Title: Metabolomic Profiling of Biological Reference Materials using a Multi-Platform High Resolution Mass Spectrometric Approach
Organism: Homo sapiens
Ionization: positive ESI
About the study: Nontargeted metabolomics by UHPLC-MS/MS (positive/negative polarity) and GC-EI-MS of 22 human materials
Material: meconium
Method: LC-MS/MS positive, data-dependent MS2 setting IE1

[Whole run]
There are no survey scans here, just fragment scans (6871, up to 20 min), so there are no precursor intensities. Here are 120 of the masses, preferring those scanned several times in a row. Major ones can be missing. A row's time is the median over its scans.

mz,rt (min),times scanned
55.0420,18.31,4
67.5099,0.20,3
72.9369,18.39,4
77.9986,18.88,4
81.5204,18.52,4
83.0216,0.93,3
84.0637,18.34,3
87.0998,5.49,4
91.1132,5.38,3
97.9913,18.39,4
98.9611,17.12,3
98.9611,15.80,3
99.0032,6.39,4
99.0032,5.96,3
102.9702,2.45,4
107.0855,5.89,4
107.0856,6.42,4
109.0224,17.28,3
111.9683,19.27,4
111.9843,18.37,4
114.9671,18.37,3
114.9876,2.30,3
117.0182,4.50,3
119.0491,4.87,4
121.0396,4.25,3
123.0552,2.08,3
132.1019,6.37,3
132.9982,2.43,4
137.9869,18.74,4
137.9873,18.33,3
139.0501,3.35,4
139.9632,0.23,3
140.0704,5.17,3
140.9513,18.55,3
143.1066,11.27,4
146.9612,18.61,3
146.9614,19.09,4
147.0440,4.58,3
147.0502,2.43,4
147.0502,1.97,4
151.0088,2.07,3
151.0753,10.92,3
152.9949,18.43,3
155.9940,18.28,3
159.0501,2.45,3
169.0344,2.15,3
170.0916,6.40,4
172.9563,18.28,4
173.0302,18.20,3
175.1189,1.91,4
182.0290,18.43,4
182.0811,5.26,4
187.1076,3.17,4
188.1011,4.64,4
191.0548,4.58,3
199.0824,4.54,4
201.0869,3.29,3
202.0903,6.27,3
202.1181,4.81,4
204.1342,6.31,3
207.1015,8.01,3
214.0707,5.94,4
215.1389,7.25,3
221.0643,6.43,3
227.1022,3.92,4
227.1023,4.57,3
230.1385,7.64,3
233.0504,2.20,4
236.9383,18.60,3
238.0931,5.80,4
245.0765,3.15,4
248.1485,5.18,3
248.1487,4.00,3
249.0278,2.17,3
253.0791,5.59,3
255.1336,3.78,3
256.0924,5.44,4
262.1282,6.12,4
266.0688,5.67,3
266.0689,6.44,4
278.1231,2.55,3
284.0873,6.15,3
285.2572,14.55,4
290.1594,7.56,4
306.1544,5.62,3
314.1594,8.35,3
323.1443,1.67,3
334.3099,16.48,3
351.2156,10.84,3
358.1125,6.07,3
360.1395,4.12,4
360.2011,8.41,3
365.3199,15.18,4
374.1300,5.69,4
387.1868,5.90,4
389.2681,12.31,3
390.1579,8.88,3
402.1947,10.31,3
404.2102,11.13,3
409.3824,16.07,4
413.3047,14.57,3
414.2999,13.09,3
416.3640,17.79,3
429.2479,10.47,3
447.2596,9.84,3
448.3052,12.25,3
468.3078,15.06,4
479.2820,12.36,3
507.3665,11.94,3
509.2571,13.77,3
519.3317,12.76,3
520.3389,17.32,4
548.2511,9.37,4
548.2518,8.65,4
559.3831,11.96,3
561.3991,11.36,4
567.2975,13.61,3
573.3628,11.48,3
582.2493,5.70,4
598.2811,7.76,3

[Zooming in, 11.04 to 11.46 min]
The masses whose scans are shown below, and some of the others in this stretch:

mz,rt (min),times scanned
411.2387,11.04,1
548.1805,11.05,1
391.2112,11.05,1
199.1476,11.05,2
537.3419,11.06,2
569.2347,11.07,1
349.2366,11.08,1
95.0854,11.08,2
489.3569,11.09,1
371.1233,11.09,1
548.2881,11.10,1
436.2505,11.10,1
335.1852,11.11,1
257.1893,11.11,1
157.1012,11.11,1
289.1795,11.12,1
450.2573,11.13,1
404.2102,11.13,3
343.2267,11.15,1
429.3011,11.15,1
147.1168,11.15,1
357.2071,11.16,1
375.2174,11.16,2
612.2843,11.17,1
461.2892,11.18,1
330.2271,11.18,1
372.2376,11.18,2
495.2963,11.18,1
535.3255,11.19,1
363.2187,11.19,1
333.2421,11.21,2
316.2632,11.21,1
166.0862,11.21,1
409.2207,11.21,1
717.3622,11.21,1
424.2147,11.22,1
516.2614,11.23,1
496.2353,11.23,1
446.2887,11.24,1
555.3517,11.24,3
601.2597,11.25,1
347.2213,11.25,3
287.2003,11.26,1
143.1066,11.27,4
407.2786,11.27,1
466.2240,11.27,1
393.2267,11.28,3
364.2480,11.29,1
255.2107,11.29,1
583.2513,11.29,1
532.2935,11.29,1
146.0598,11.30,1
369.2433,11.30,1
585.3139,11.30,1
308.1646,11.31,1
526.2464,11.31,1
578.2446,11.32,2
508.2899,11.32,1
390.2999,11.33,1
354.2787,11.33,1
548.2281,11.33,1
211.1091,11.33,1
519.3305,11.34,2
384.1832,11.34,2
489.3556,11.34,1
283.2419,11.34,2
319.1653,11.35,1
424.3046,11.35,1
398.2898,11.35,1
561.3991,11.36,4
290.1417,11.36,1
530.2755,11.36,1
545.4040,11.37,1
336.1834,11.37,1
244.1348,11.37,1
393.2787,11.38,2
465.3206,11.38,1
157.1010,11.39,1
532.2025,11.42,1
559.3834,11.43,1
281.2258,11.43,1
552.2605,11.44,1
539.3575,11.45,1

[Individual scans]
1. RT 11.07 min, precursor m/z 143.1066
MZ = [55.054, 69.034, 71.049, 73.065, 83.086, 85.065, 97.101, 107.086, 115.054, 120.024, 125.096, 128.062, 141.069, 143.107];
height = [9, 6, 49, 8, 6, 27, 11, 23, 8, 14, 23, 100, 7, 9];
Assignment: Ion formula C8H15O2+; adduct and structure open.
Fragment ions:
- m/z 55.054 C4H7+ (C4H8O2 lost)
- m/z 69.034 C4H5O+ (C4H10O lost)
- m/z 71.049 C4H7O+ (C4H8O lost)
- m/z 73.065 C4H9O+ (C4H6O lost)
- m/z 83.086 C6H11+ (C2H4O2 lost)
- m/z 85.065 C5H9O+ (C3H6O lost)
- m/z 97.101 C7H13+ (CH2O2 lost)
- m/z 107.086 C8H11+ (2 H2O lost)
- m/z 125.096 C8H13O+ (H2O lost)
- m/z 143.107 C8H15O2+ precursor

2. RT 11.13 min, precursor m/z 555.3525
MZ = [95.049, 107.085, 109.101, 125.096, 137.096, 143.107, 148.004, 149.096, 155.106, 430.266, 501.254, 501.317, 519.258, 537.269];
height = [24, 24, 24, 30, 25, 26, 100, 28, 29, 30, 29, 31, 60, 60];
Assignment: Low-mass fragments fit 155.106 C9H15O2+, 149.096 C10H13O+, 143.107 C8H15O2+, 137.096 C9H13O+, 125.096 C8H13O+, 109.101 C8H13+, 107.085 C8H11+, 95.049 C6H7O+.

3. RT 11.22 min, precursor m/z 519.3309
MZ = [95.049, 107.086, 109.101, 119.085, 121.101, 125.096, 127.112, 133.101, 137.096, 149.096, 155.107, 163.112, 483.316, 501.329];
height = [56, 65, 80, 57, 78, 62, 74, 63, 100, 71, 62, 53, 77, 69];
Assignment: Ion formula C30H47O7+; adduct and structure open.
Fragment ions:
- m/z 95.049 C6H7O+
- m/z 107.086 C8H11+
- m/z 109.101 C8H13+
- m/z 119.085 C9H11+
- m/z 121.101 C9H13+
- m/z 125.096 C8H13O+
- m/z 127.112 C8H15O+
- m/z 133.101 C10H13+
- m/z 137.096 C9H13O+
- m/z 149.096 C10H13O+
- m/z 155.107 C9H15O2+
- m/z 163.112 C11H15O+

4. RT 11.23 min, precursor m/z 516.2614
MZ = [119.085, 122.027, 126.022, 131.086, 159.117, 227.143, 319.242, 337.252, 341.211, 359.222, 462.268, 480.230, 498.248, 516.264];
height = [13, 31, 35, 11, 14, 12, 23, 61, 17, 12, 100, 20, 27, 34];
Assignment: Low-mass fragments fit 159.117 C12H15+, 131.086 C10H11+, 119.085 C9H11+.

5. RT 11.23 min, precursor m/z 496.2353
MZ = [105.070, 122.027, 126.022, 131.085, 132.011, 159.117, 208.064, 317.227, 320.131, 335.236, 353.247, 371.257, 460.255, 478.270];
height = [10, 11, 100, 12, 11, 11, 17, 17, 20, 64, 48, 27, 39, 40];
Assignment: Low-mass fragments fit 159.117 C12H15+, 131.085 C10H11+, 105.070 C8H9+. Tentative formulas, best first: C25H38NO7S+, score 0.48.

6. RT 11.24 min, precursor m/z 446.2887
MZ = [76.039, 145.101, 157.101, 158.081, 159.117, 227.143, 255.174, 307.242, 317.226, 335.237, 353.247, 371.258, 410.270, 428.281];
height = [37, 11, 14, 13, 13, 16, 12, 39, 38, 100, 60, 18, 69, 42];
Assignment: Tentatively 7-oxo-glycodeoxycholate, CC(CCC(=O)NCC(=O)O)C1CCC2C3C(=O)CC4CC(O)CCC4(C)C3CC(O)C12C or a related isomer (C26H41NO6, [M+H-H2O]+). Class: Steroids and steroid derivatives.
Fragment ions:
- m/z 76.039 C2H6NO2+
- m/z 145.101 C11H13+
- m/z 157.101 C12H13+
- m/z 158.081 C7H12NO3+
- m/z 159.117 C12H15+
- m/z 227.143 C16H19O+
- m/z 255.174 C18H23O+ (C8H17NO4 lost)
- m/z 307.242 C23H31+ (C3H9NO5 lost)
- m/z 317.226 C24H29+
- m/z 335.237 C24H31O+
- m/z 353.247 C24H33O2+ (C2H7NO3 lost)
- m/z 371.258 C24H35O3+ (C2H5NO2 lost)
- m/z 410.270 C26H36NO3+ (2 H2O lost)
- m/z 428.281 C26H38NO4+ (H2O lost)
Possible structures for C26H41NO6 [M+H-H2O]+ (probability):
- 7-oxo-glycodeoxycholate, CC(CCC(=O)NCC(=O)O)C1CCC2C3C(=O)CC4CC(O)CCC4(C)C3CC(O)C12C: 0.25
- something else: 0.75

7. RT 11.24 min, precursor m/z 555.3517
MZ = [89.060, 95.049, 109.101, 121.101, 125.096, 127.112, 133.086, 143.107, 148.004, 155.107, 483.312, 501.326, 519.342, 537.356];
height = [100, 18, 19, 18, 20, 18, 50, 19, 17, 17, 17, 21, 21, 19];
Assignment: Low-mass fragments fit 155.107 C9H15O2+, 143.107 C8H15O2+, 133.086 C6H13O3+, 127.112 C8H15O+, 125.096 C8H13O+, 121.101 C9H13+, 109.101 C8H13+, 95.049 C6H7O+, 89.060 C4H9O2+. Tentative formulas, best first: C30H51O9+, score 0.38.

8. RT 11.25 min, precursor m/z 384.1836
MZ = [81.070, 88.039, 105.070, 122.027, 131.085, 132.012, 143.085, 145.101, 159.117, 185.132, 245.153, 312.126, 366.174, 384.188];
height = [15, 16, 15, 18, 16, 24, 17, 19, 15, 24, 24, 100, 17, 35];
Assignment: Ion formula probably C19H30NO5S+.
Fragment ions:
- m/z 81.070 C6H9+
- m/z 88.039 C3H6NO2+
- m/z 105.070 C8H9+
- m/z 122.027 C3H8NO2S+
- m/z 131.085 C10H11+
- m/z 132.012 C4H6NO2S+
- m/z 143.085 C11H11+
- m/z 145.101 C11H13+
- m/z 159.117 C12H15+
- m/z 185.132 C14H17+ (C5H13NO5S lost)
- m/z 245.153 C16H21O2+ (C3H9NO3S lost)
- m/z 312.126 C15H22NO4S+ (C4H8O lost)
- m/z 366.174 C19H28NO4S+ (H2O lost)
- m/z 384.188 C19H30NO5S+ precursor
Possible structures for C19H29NO5S [M+H]+ (probability):
- CC12CCC3C(C(O)C=C4CC(OS(N)(=O)=O)CCC43C)C1CCC2=O: 0.15
- CC12CCC3C(CC=C4CC(OS(=O)(=O)ON)CCC43C)C1CCC2=O: 0.05
- something else: 0.80

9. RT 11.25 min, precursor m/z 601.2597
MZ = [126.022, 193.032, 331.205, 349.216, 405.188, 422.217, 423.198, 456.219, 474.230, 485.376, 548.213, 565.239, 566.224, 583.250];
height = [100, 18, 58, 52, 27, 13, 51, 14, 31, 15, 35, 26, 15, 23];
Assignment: Losses from the precursor: H2O to 583.250, H2O + NH3 to 566.224, 2 H2O to 565.239.

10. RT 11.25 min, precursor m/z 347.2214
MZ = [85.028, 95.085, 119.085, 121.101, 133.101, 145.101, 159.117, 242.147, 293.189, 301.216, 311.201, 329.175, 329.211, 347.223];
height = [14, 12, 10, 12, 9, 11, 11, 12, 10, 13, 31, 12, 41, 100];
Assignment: Ion formula C21H31O4+; adduct and structure open.
Fragment ions:
- m/z 85.028 C4H5O2+
- m/z 95.085 C7H11+
- m/z 119.085 C9H11+
- m/z 121.101 C9H13+
- m/z 133.101 C10H13+
- m/z 145.101 C11H13+
- m/z 159.117 C12H15+ (C9H16O4 lost)
- m/z 293.189 C21H25O+ (3 H2O lost)
- m/z 301.216 C20H29O2+ (CH2O2 lost)
- m/z 311.201 C21H27O2+ (2 H2O lost)
- m/z 329.211 C21H29O3+ (H2O lost)
- m/z 347.223 C21H31O4+ precursor

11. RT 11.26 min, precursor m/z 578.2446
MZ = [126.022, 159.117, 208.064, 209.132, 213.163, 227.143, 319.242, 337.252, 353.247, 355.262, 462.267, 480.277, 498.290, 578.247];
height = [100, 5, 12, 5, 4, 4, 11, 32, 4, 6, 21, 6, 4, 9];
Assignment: Ion formula C26H44NO9S2+; adduct and structure open. Class: Steroids and steroid derivatives.
Fragment ions:
- m/z 126.022 C2H8NO3S+
- m/z 159.117 C12H15+
- m/z 208.064 C7H14NO4S+
- m/z 209.132 C16H17+
- m/z 213.163 C16H21+
- m/z 227.143 C16H19O+
- m/z 319.242 C24H31+
- m/z 337.252 C24H33O+
- m/z 480.277 C26H42NO5S+ (H2O4S lost)
- m/z 578.247 C26H44NO9S2+ precursor

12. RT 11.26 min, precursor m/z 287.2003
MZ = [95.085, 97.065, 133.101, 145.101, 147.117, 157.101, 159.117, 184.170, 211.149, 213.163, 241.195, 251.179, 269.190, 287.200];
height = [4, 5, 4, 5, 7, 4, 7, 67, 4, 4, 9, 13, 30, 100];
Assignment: Ion formula C19H27O2+; adduct and structure open.

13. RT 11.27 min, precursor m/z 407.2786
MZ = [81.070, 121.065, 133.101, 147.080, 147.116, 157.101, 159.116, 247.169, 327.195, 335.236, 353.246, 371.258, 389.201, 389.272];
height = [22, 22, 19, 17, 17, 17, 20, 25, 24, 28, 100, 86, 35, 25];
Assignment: C24H39O5+; most likely C24H38O5 as [M+H]+. No structure assigned. Class: Steroids and steroid derivatives.
Fragment ions:
- m/z 81.070 C6H9+
- m/z 121.065 C8H9O+
- m/z 133.101 C10H13+
- m/z 147.080 C10H11O+
- m/z 147.116 C11H15+
- m/z 157.101 C12H13+
- m/z 159.116 C12H15+
- m/z 247.169 C16H23O2+ (C8H16O3 lost)
- m/z 327.195 C21H27O3+
- m/z 335.236 C24H31O+
- m/z 353.246 C24H33O2+ (3 H2O lost)
- m/z 371.258 C24H35O3+ (2 H2O lost)
Possible structures for C24H38O5 [M+H]+ (probability):
- CC(CCC(=O)O)C1CCC2C3C(O)C(=O)C4CC(O)CCC4(C)C3CCC12C: 0.06
- 3-Dehydrocholic acid, CC(CCC(=O)O)C1CCC2C3C(O)CC4CC(=O)CCC4(C)C3CC(O)C12C: 0.04
- CC(CCC(=O)O)C1CCC2C3C(O)CC4CC(O)CCC4(C)C3C(=O)CC12C: 0.03
- something else: 0.87

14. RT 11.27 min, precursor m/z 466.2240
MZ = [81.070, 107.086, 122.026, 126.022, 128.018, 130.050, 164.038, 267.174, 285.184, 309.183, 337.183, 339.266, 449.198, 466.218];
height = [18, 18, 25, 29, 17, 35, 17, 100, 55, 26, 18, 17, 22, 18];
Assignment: Losses from the precursor: NH3 to 449.198, C5H7NO3 to 337.183. Low-mass fragments fit 130.050 C5H8NO3+, 107.086 C8H11+, 81.070 C6H9+. Tentative formulas, best first: C24H36NO6S+, score 0.11.

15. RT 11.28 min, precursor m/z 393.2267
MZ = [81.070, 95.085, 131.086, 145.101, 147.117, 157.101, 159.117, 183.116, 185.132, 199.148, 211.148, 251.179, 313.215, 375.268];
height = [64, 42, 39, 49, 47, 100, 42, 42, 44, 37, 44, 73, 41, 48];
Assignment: Ion formula C22H33O6+; adduct and structure open.
Fragment ions:
- m/z 81.070 C6H9+
- m/z 95.085 C7H11+
- m/z 131.086 C10H11+
- m/z 145.101 C11H13+
- m/z 147.117 C11H15+
- m/z 157.101 C12H13+
- m/z 159.117 C12H15+
- m/z 183.116 C14H15+
- m/z 185.132 C14H17+
- m/z 199.148 C15H19+ (C7H14O6 lost)
- m/z 211.148 C16H19+ (C6H14O6 lost)
- m/z 251.179 C19H23+

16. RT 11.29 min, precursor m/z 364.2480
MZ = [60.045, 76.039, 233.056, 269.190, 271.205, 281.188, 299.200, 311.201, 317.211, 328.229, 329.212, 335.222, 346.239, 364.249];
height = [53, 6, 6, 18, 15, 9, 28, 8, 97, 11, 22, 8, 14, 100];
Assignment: Ion formula C21H34NO4+; adduct and structure open. Class: Steroids and steroid derivatives.
Fragment ions:
- m/z 60.045 C2H6NO+
- m/z 76.039 C2H6NO2+
- m/z 269.190 C19H25O+
- m/z 271.205 C19H27O+ (C2H7NO3 lost)
- m/z 299.200 C20H27O2+
- m/z 311.201 C21H27O2+ (2 H2O + NH3 lost)
- m/z 317.211 C20H29O3+ (CH5NO lost)
- m/z 329.212 C21H29O3+ (H2O + NH3 lost)
- m/z 335.222 C20H31O4+ (CH3N lost)
- m/z 364.249 C21H34NO4+ precursor

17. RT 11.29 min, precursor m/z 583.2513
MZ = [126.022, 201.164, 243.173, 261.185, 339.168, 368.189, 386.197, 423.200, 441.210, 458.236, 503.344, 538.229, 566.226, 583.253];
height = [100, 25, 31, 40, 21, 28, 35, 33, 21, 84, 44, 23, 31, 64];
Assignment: Losses from the precursor: NH3 to 566.226, CH3NO to 538.229.

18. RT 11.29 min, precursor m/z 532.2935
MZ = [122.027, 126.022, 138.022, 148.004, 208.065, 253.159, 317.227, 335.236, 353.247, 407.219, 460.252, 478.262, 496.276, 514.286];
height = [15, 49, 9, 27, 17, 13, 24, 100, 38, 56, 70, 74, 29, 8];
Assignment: C26H46NO8S+; most likely C26H45NO8S as [M+H]+. No structure assigned.
Fragment ions:
- m/z 122.027 C3H8NO2S+
- m/z 126.022 C2H8NO3S+
- m/z 138.022 C3H8NO3S+
- m/z 208.065 C7H14NO4S+
- m/z 253.159 C18H21O+
- m/z 317.227 C24H29+
- m/z 335.236 C24H31O+
- m/z 353.247 C24H33O2+
- m/z 460.252 C26H38NO4S+
- m/z 478.262 C26H40NO5S+ (3 H2O lost)
Possible structures for C26H45NO8S [M+H]+ (probability):
- CC(CCC(=O)NCCS(=O)(=O)O)C1CCC2C3C(O)CC4C(O)C(O)CCC4(C)C3CC(O)C12C: 0.05
- CC(CCC(=O)NCCS(=O)(=O)O)C1CCC2C3C(O)C(O)C4CC(O)CCC4(C)C3CC(O)C12C (in silico): 0.04
- CC(CCC(=O)NCCS(=O)(=O)O)C1CCC2(O)C3C(O)CC4CC(O)CC(O)C4(C)C3CCC12C: 0.04
- something else: 0.87

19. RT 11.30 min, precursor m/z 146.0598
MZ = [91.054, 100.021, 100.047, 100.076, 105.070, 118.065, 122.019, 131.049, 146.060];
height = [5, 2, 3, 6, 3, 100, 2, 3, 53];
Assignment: Ion formula C9H8NO+; adduct and structure open.
Fragment ions:
- m/z 91.054 C7H7+ (C2HNO lost)
- m/z 118.065 C8H8N+ (CO lost)
- m/z 146.060 C9H8NO+ precursor

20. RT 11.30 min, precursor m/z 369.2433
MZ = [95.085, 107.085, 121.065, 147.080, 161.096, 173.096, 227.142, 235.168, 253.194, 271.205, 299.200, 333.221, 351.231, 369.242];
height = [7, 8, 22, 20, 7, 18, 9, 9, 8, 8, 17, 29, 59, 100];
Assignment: Ion formula probably C24H33O3+. Class: Steroids and steroid derivatives.
Fragment ions:
- m/z 95.085 C7H11+
- m/z 107.085 C8H11+
- m/z 121.065 C8H9O+
- m/z 147.080 C10H11O+
- m/z 161.096 C11H13O+
- m/z 173.096 C12H13O+ (C12H20O2 lost)
- m/z 227.142 C16H19O+ (C8H14O2 lost)
- m/z 235.168 C15H23O2+ (C9H10O lost)
- m/z 253.194 C19H25+ (C5H8O3 lost)
- m/z 271.205 C19H27O+ (C5H6O2 lost)
- m/z 299.200 C20H27O2+ (C4H6O lost)
- m/z 333.221 C24H29O+ (2 H2O lost)
- m/z 351.231 C24H31O2+ (H2O lost)
- m/z 369.242 C24H33O3+ precursor

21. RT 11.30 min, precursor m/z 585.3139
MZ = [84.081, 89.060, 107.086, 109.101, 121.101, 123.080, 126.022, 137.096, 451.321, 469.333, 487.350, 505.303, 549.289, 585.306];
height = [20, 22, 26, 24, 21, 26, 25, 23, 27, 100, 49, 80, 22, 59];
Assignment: Low-mass fragments fit 137.096 C9H13O+, 123.080 C8H11O+, 121.101 C9H13+, 109.101 C8H13+, 107.086 C8H11+, 89.060 C4H9O2+, 84.081 C5H10N+.

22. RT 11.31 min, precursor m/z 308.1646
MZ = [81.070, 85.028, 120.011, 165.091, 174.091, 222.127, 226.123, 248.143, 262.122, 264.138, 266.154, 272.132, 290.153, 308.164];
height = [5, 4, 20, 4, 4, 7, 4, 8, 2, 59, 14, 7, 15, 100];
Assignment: Ion formula probably C20H22NO2+.
Fragment ions:
- m/z 81.070 C6H9+
- m/z 85.028 C4H5O2+
- m/z 165.091 C10H13O2+ (C10H9N lost)
- m/z 174.091 C11H12NO+ (C9H10O lost)
- m/z 222.127 C16H16N+ (C4H6O2 lost)
- m/z 226.123 C15H16NO+ (C5H6O lost)
- m/z 248.143 C18H18N+ (C2H4O2 lost)
- m/z 262.122 C18H16NO+ (C2H6O lost)
- m/z 264.138 C18H18NO+ (C2H4O lost)
- m/z 266.154 C18H20NO+ (C2H2O lost)
- m/z 290.153 C20H20NO+ (H2O lost)
- m/z 308.164 C20H22NO2+ precursor
Possible structures for C20H21NO2 [M+H]+ (probability):
- Moxaverine, CCc1cc2cc(OC)c(OC)cc2c(Cc2ccccc2)n1: 0.36
- something else: 0.64

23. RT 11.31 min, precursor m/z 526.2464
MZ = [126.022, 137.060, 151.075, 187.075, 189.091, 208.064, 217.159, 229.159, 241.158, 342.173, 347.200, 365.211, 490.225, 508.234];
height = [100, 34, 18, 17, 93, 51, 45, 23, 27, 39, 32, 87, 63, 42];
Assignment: Ion formula probably C26H40NO8S+. Class: Steroids and steroid derivatives.
Fragment ions:
- m/z 126.022 C2H8NO3S+
- m/z 137.060 C8H9O2+
- m/z 151.075 C9H11O2+
- m/z 187.075 C12H11O2+
- m/z 189.091 C12H13O2+
- m/z 208.064 C7H14NO4S+
- m/z 217.159 C15H21O+
- m/z 229.159 C16H21O+
- m/z 241.158 C17H21O+
- m/z 342.173 C17H28NO4S+ (C9H12O4 lost)
- m/z 347.200 C24H27O2+
- m/z 365.211 C24H29O3+
- m/z 490.225 C26H36NO6S+ (2 H2O lost)

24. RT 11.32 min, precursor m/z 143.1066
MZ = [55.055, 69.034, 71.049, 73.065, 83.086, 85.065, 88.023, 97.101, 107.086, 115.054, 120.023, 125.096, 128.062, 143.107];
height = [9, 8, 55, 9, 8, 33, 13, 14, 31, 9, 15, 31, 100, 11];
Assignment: Ion formula C8H15O2+; adduct and structure open.
Fragment ions:
- m/z 55.055 C4H7+ (C4H8O2 lost)
- m/z 69.034 C4H5O+ (C4H10O lost)
- m/z 71.049 C4H7O+ (C4H8O lost)
- m/z 73.065 C4H9O+ (C4H6O lost)
- m/z 83.086 C6H11+ (C2H4O2 lost)
- m/z 85.065 C5H9O+ (C3H6O lost)
- m/z 97.101 C7H13+ (CH2O2 lost)
- m/z 107.086 C8H11+ (2 H2O lost)
- m/z 125.096 C8H13O+ (H2O lost)
- m/z 143.107 C8H15O2+ precursor

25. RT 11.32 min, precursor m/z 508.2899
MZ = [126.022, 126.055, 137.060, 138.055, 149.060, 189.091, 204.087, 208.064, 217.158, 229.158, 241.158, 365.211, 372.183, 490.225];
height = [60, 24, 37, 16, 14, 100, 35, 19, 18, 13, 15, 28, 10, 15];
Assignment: Ion formula probably C27H42NO8+.
Fragment ions:
- m/z 126.055 C6H8NO2+
- m/z 137.060 C8H9O2+
- m/z 138.055 C7H8NO2+
- m/z 149.060 C9H9O2+
- m/z 189.091 C12H13O2+
- m/z 204.087 C8H14NO5+
- m/z 217.158 C15H21O+
- m/z 229.158 C16H21O+
- m/z 241.158 C17H21O+
- m/z 365.211 C24H29O3+

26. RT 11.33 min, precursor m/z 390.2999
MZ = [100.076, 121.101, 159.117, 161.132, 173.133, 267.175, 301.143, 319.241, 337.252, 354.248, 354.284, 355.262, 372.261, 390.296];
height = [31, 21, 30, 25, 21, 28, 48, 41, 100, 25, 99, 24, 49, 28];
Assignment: Ion formula C24H40NO3+; adduct and structure open. Class: Steroids and steroid derivatives.
Fragment ions:
- m/z 100.076 C5H10NO+
- m/z 121.101 C9H13+
- m/z 159.117 C12H15+
- m/z 161.132 C12H17+
- m/z 173.133 C13H17+
- m/z 337.252 C24H33O+ (2 H2O + NH3 lost)
- m/z 355.262 C24H35O2+ (H2O + NH3 lost)
- m/z 390.296 C24H40NO3+ precursor
Possible structures (probability):
- CC(CCC(N)=O)C1CCC2C3C(O)CC4CC(O)CCC4(C)C3CC(O)C12C as [M+H-H2O]+: 0.14
- CC(CCC(N)=O)C1CCC2C3C(=O)CC4CC(O)CCC4(C)C3CCC12C as [M+H]+: 0.12
- something else: 0.74

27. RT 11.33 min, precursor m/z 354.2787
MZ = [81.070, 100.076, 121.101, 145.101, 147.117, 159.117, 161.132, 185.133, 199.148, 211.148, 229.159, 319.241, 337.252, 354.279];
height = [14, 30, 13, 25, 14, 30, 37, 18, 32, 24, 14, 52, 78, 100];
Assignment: C24H36NO+; most likely C24H39NO3 as [M+H-2H2O]+. No structure assigned. Class: Steroids and steroid derivatives.
Fragment ions:
- m/z 81.070 C6H9+
- m/z 100.076 C5H10NO+
- m/z 121.101 C9H13+
- m/z 145.101 C11H13+
- m/z 147.117 C11H15+
- m/z 159.117 C12H15+ (C12H21NO lost)
- m/z 161.132 C12H17+ (C12H19NO lost)
- m/z 185.133 C14H17+ (C10H19NO lost)
- m/z 199.148 C15H19+ (C9H17NO lost)
- m/z 211.148 C16H19+ (C8H17NO lost)
- m/z 229.159 C16H21O+ (C8H15N lost)
- m/z 319.241 C24H31+ (H2O + NH3 lost)
- m/z 337.252 C24H33O+ (NH3 lost)
- m/z 354.279 C24H36NO+ precursor

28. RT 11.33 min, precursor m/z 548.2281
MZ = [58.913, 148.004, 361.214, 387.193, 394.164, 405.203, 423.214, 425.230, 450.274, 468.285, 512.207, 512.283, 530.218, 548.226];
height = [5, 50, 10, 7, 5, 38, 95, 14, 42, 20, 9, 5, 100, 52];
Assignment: C26H39NNaO8S+; most likely C26H39NO8S as [M+Na]+. No structure assigned. Class: Steroids and steroid derivatives.
Fragment ions:
- m/z 361.214 C23H30NaO2+ (C3H9NO6S lost)
- m/z 423.214 C24H32NaO5+ (C2H7NO3S lost)
- m/z 425.230 C24H34NaO5+ (C2H5NO3S lost)
- m/z 530.218 C26H37NNaO7S+ (H2O lost)
- m/z 548.226 C26H39NNaO8S+ precursor

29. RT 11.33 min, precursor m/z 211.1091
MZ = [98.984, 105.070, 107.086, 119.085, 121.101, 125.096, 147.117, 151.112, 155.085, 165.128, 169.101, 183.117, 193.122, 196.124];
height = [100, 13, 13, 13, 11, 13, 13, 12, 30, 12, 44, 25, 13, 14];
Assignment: Ion formula probably C8H20O4P+. The call may need more than this one scan.

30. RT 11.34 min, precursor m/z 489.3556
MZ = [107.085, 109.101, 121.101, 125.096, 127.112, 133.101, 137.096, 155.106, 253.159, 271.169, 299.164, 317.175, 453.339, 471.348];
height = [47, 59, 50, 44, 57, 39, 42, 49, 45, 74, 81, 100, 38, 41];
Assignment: Ion formula probably C30H49O5+.
Fragment ions:
- m/z 107.085 C8H11+
- m/z 109.101 C8H13+
- m/z 121.101 C9H13+
- m/z 125.096 C8H13O+
- m/z 127.112 C8H15O+
- m/z 133.101 C10H13+
- m/z 137.096 C9H13O+
- m/z 155.106 C9H15O2+
- m/z 253.159 C18H21O+
- m/z 271.169 C18H23O2+
- m/z 317.175 C19H25O4+ (C11H24O lost)
- m/z 471.348 C30H47O4+ (H2O lost)

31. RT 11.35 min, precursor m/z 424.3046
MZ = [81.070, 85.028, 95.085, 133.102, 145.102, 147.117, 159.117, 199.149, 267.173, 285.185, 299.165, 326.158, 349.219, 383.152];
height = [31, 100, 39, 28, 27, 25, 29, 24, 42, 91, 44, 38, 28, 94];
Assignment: acylcarnitine; CAR 17:3;O; C24H41NO5; [M+H]+.
Fragment ions:
- m/z 81.070 C6H9+
- m/z 85.028 C4H5O2+
- m/z 95.085 C7H11+
- m/z 133.102 C10H13+
- m/z 145.102 C11H13+
- m/z 147.117 C11H15+
- m/z 159.117 C12H15+

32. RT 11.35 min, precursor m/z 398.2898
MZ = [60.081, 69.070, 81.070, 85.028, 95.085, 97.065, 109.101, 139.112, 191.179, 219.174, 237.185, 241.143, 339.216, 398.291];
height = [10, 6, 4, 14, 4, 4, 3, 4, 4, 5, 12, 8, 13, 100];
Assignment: Lipid: CAR 15:2;O (C22H39NO5, [M+H]+).
Fragment ions:
- m/z 60.081 C3H10N+
- m/z 69.070 C5H9+
- m/z 81.070 C6H9+
- m/z 85.028 C4H5O2+
- m/z 95.085 C7H11+
- m/z 97.065 C6H9O+
- m/z 109.101 C8H13+
- m/z 139.112 C9H15O+
- m/z 191.179 C14H23+
- m/z 219.174 C15H23O+ (C7H17NO4 lost)
- m/z 237.185 C15H25O2+ (C7H15NO3 lost)
- m/z 241.143 C13H21O4+ (C9H19NO lost)
- m/z 339.216 C19H31O5+ (C3H9N lost)
- m/z 398.291 C22H40NO5+ precursor

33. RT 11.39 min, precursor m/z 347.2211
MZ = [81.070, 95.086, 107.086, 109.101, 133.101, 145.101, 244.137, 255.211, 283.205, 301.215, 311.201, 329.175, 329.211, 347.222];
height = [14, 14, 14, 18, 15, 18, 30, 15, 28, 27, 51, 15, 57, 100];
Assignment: Ion formula C21H31O4+; adduct and structure open.
Fragment ions:
- m/z 81.070 C6H9+
- m/z 95.086 C7H11+
- m/z 107.086 C8H11+
- m/z 109.101 C8H13+
- m/z 133.101 C10H13+
- m/z 145.101 C11H13+
- m/z 255.211 C19H27+ (C2H4O4 lost)
- m/z 283.205 C20H27O+ (CH2O2 + H2O lost)
- m/z 301.215 C20H29O2+ (CH2O2 lost)
- m/z 311.201 C21H27O2+ (2 H2O lost)
- m/z 329.211 C21H29O3+ (H2O lost)
- m/z 347.222 C21H31O4+ precursor

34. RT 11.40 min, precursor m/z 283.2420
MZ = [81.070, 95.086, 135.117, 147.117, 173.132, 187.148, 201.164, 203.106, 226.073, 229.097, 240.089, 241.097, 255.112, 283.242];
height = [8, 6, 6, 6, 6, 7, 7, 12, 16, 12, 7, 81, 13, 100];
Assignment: Ion formula probably C21H31+. Possibly formed in the source.

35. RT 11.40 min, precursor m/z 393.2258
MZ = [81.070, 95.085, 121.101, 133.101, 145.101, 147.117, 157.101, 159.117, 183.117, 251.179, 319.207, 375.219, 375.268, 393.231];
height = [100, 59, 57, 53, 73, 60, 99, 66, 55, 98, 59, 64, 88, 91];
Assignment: C22H33O6+; most likely C22H32O6 as [M+H]+. No structure assigned.
Fragment ions:
- m/z 81.070 C6H9+
- m/z 95.085 C7H11+
- m/z 121.101 C9H13+
- m/z 133.101 C10H13+
- m/z 145.101 C11H13+
- m/z 147.117 C11H15+
- m/z 157.101 C12H13+
- m/z 159.117 C12H15+
- m/z 183.117 C14H15+
- m/z 251.179 C19H23+
- m/z 393.231 C22H33O6+ precursor

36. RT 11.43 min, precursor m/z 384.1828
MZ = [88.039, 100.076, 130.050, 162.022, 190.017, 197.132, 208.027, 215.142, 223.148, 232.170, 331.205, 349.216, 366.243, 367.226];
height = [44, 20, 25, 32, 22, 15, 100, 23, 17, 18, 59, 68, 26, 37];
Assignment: Ion formula probably C19H30NO5S+. A better scan would help confirm this.
Fragment ions:
- m/z 88.039 C3H6NO2+
- m/z 100.076 C5H10NO+
- m/z 130.050 C5H8NO3+
- m/z 162.022 C5H8NO3S+
- m/z 190.017 C6H8NO4S+ (C13H22O lost)
- m/z 197.132 C15H17+
- m/z 208.027 C6H10NO5S+ (C13H20 lost)
- m/z 215.142 C15H19O+ (C4H11NO4S lost)
- m/z 223.148 C17H19+
- m/z 232.170 C15H22NO+ (C4H8O4S lost)
Possible structures for C19H29NO5S [M+H]+ (probability):
- CC12CCC3C(C(O)C=C4CC(OS(N)(=O)=O)CCC43C)C1CCC2=O: 0.09
- CC12CCC3C(CC=C4CC(OS(=O)(=O)ON)CCC43C)C1CCC2=O: 0.03
- something else: 0.88

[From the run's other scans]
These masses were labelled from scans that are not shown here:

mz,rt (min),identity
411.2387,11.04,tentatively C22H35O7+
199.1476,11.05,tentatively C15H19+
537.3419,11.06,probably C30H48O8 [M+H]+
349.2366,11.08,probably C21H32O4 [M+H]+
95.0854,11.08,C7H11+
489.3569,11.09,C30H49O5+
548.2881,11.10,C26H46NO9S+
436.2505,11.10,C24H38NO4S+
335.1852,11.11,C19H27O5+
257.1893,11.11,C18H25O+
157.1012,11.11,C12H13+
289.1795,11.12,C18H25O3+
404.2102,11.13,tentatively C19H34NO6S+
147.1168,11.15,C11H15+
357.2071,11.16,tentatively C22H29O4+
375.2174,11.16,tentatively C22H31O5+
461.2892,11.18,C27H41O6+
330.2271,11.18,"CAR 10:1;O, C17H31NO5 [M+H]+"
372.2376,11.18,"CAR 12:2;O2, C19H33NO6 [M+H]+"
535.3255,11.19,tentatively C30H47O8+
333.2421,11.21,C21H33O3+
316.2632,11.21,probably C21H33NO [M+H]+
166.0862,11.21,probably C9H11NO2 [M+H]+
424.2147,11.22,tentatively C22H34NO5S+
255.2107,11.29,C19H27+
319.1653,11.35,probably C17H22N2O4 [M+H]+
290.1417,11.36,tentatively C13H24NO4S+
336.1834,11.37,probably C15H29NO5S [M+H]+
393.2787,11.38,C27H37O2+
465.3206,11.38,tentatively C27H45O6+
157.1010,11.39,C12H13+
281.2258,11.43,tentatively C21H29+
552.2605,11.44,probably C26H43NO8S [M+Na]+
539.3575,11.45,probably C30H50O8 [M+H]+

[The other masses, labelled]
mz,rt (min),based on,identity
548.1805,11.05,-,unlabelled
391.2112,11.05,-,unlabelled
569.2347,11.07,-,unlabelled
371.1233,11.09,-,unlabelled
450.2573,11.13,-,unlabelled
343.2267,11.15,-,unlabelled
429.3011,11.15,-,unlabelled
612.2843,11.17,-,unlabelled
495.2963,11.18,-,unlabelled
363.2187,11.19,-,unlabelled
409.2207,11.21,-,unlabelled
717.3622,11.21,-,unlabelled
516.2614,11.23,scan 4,unlabelled
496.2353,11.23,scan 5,unlabelled
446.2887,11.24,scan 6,"tentatively 7-oxo-glycodeoxycholate or an isomer, C26H41NO6 [M+H-H2O]+"
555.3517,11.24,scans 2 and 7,unlabelled
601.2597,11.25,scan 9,unlabelled
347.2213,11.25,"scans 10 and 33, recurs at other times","C21H31O4+ (perhaps background, or a peak's tail)"
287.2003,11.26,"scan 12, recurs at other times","probably C19H27O2+ (perhaps background, or a peak's tail)"
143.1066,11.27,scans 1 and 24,C8H15O2+
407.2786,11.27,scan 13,probably C24H38O5 [M+H]+
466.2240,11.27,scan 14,unlabelled
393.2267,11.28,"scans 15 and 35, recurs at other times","probably C22H32O6 [M+H]+ (perhaps background, or a peak's tail)"
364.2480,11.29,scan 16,C21H34NO4+
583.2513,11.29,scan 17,unlabelled
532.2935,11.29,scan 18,probably C26H45NO8S [M+H]+
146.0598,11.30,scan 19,C9H8NO+
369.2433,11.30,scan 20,tentatively C24H33O3+
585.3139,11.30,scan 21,unlabelled
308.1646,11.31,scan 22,tentatively C20H22NO2+
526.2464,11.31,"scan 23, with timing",probably [M+H]+ of the molecule that gives 548.2281 (C26H39NO8S)
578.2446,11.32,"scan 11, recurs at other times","C26H44NO9S2+ (perhaps background, or a peak's tail)"
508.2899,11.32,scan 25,tentatively C27H42NO8+
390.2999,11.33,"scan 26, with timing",probably [M+H]+ of the molecule that gives 354.2787 (C24H39NO3)
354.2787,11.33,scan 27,probably C24H39NO3 [M+H-2H2O]+
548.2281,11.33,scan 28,probably C26H39NO8S [M+Na]+
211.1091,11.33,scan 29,tentatively C8H20O4P+
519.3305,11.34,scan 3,C30H47O7+
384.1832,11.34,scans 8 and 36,tentatively C19H30NO5S+
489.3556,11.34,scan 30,tentatively C30H49O5+
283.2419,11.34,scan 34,tentatively C21H31+
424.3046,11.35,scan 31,"CAR 17:3;O, C24H41NO5 [M+H]+"
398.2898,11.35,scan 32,"CAR 15:2;O, C22H39NO5 [M+H]+"
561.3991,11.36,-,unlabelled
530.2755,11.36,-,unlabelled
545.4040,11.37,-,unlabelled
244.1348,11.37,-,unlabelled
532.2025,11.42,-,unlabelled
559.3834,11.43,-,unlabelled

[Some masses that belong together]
- At 11.33 min, 2 masses probably come from one molecule, C24H39NO3: 354.2787 [M+H-2H2O]+ and 390.2999 [M+H]+.
- At 11.33 min, 2 masses probably come from one molecule, C26H39NO8S: 548.2281 [M+Na]+ and 526.2464 [M+H]+.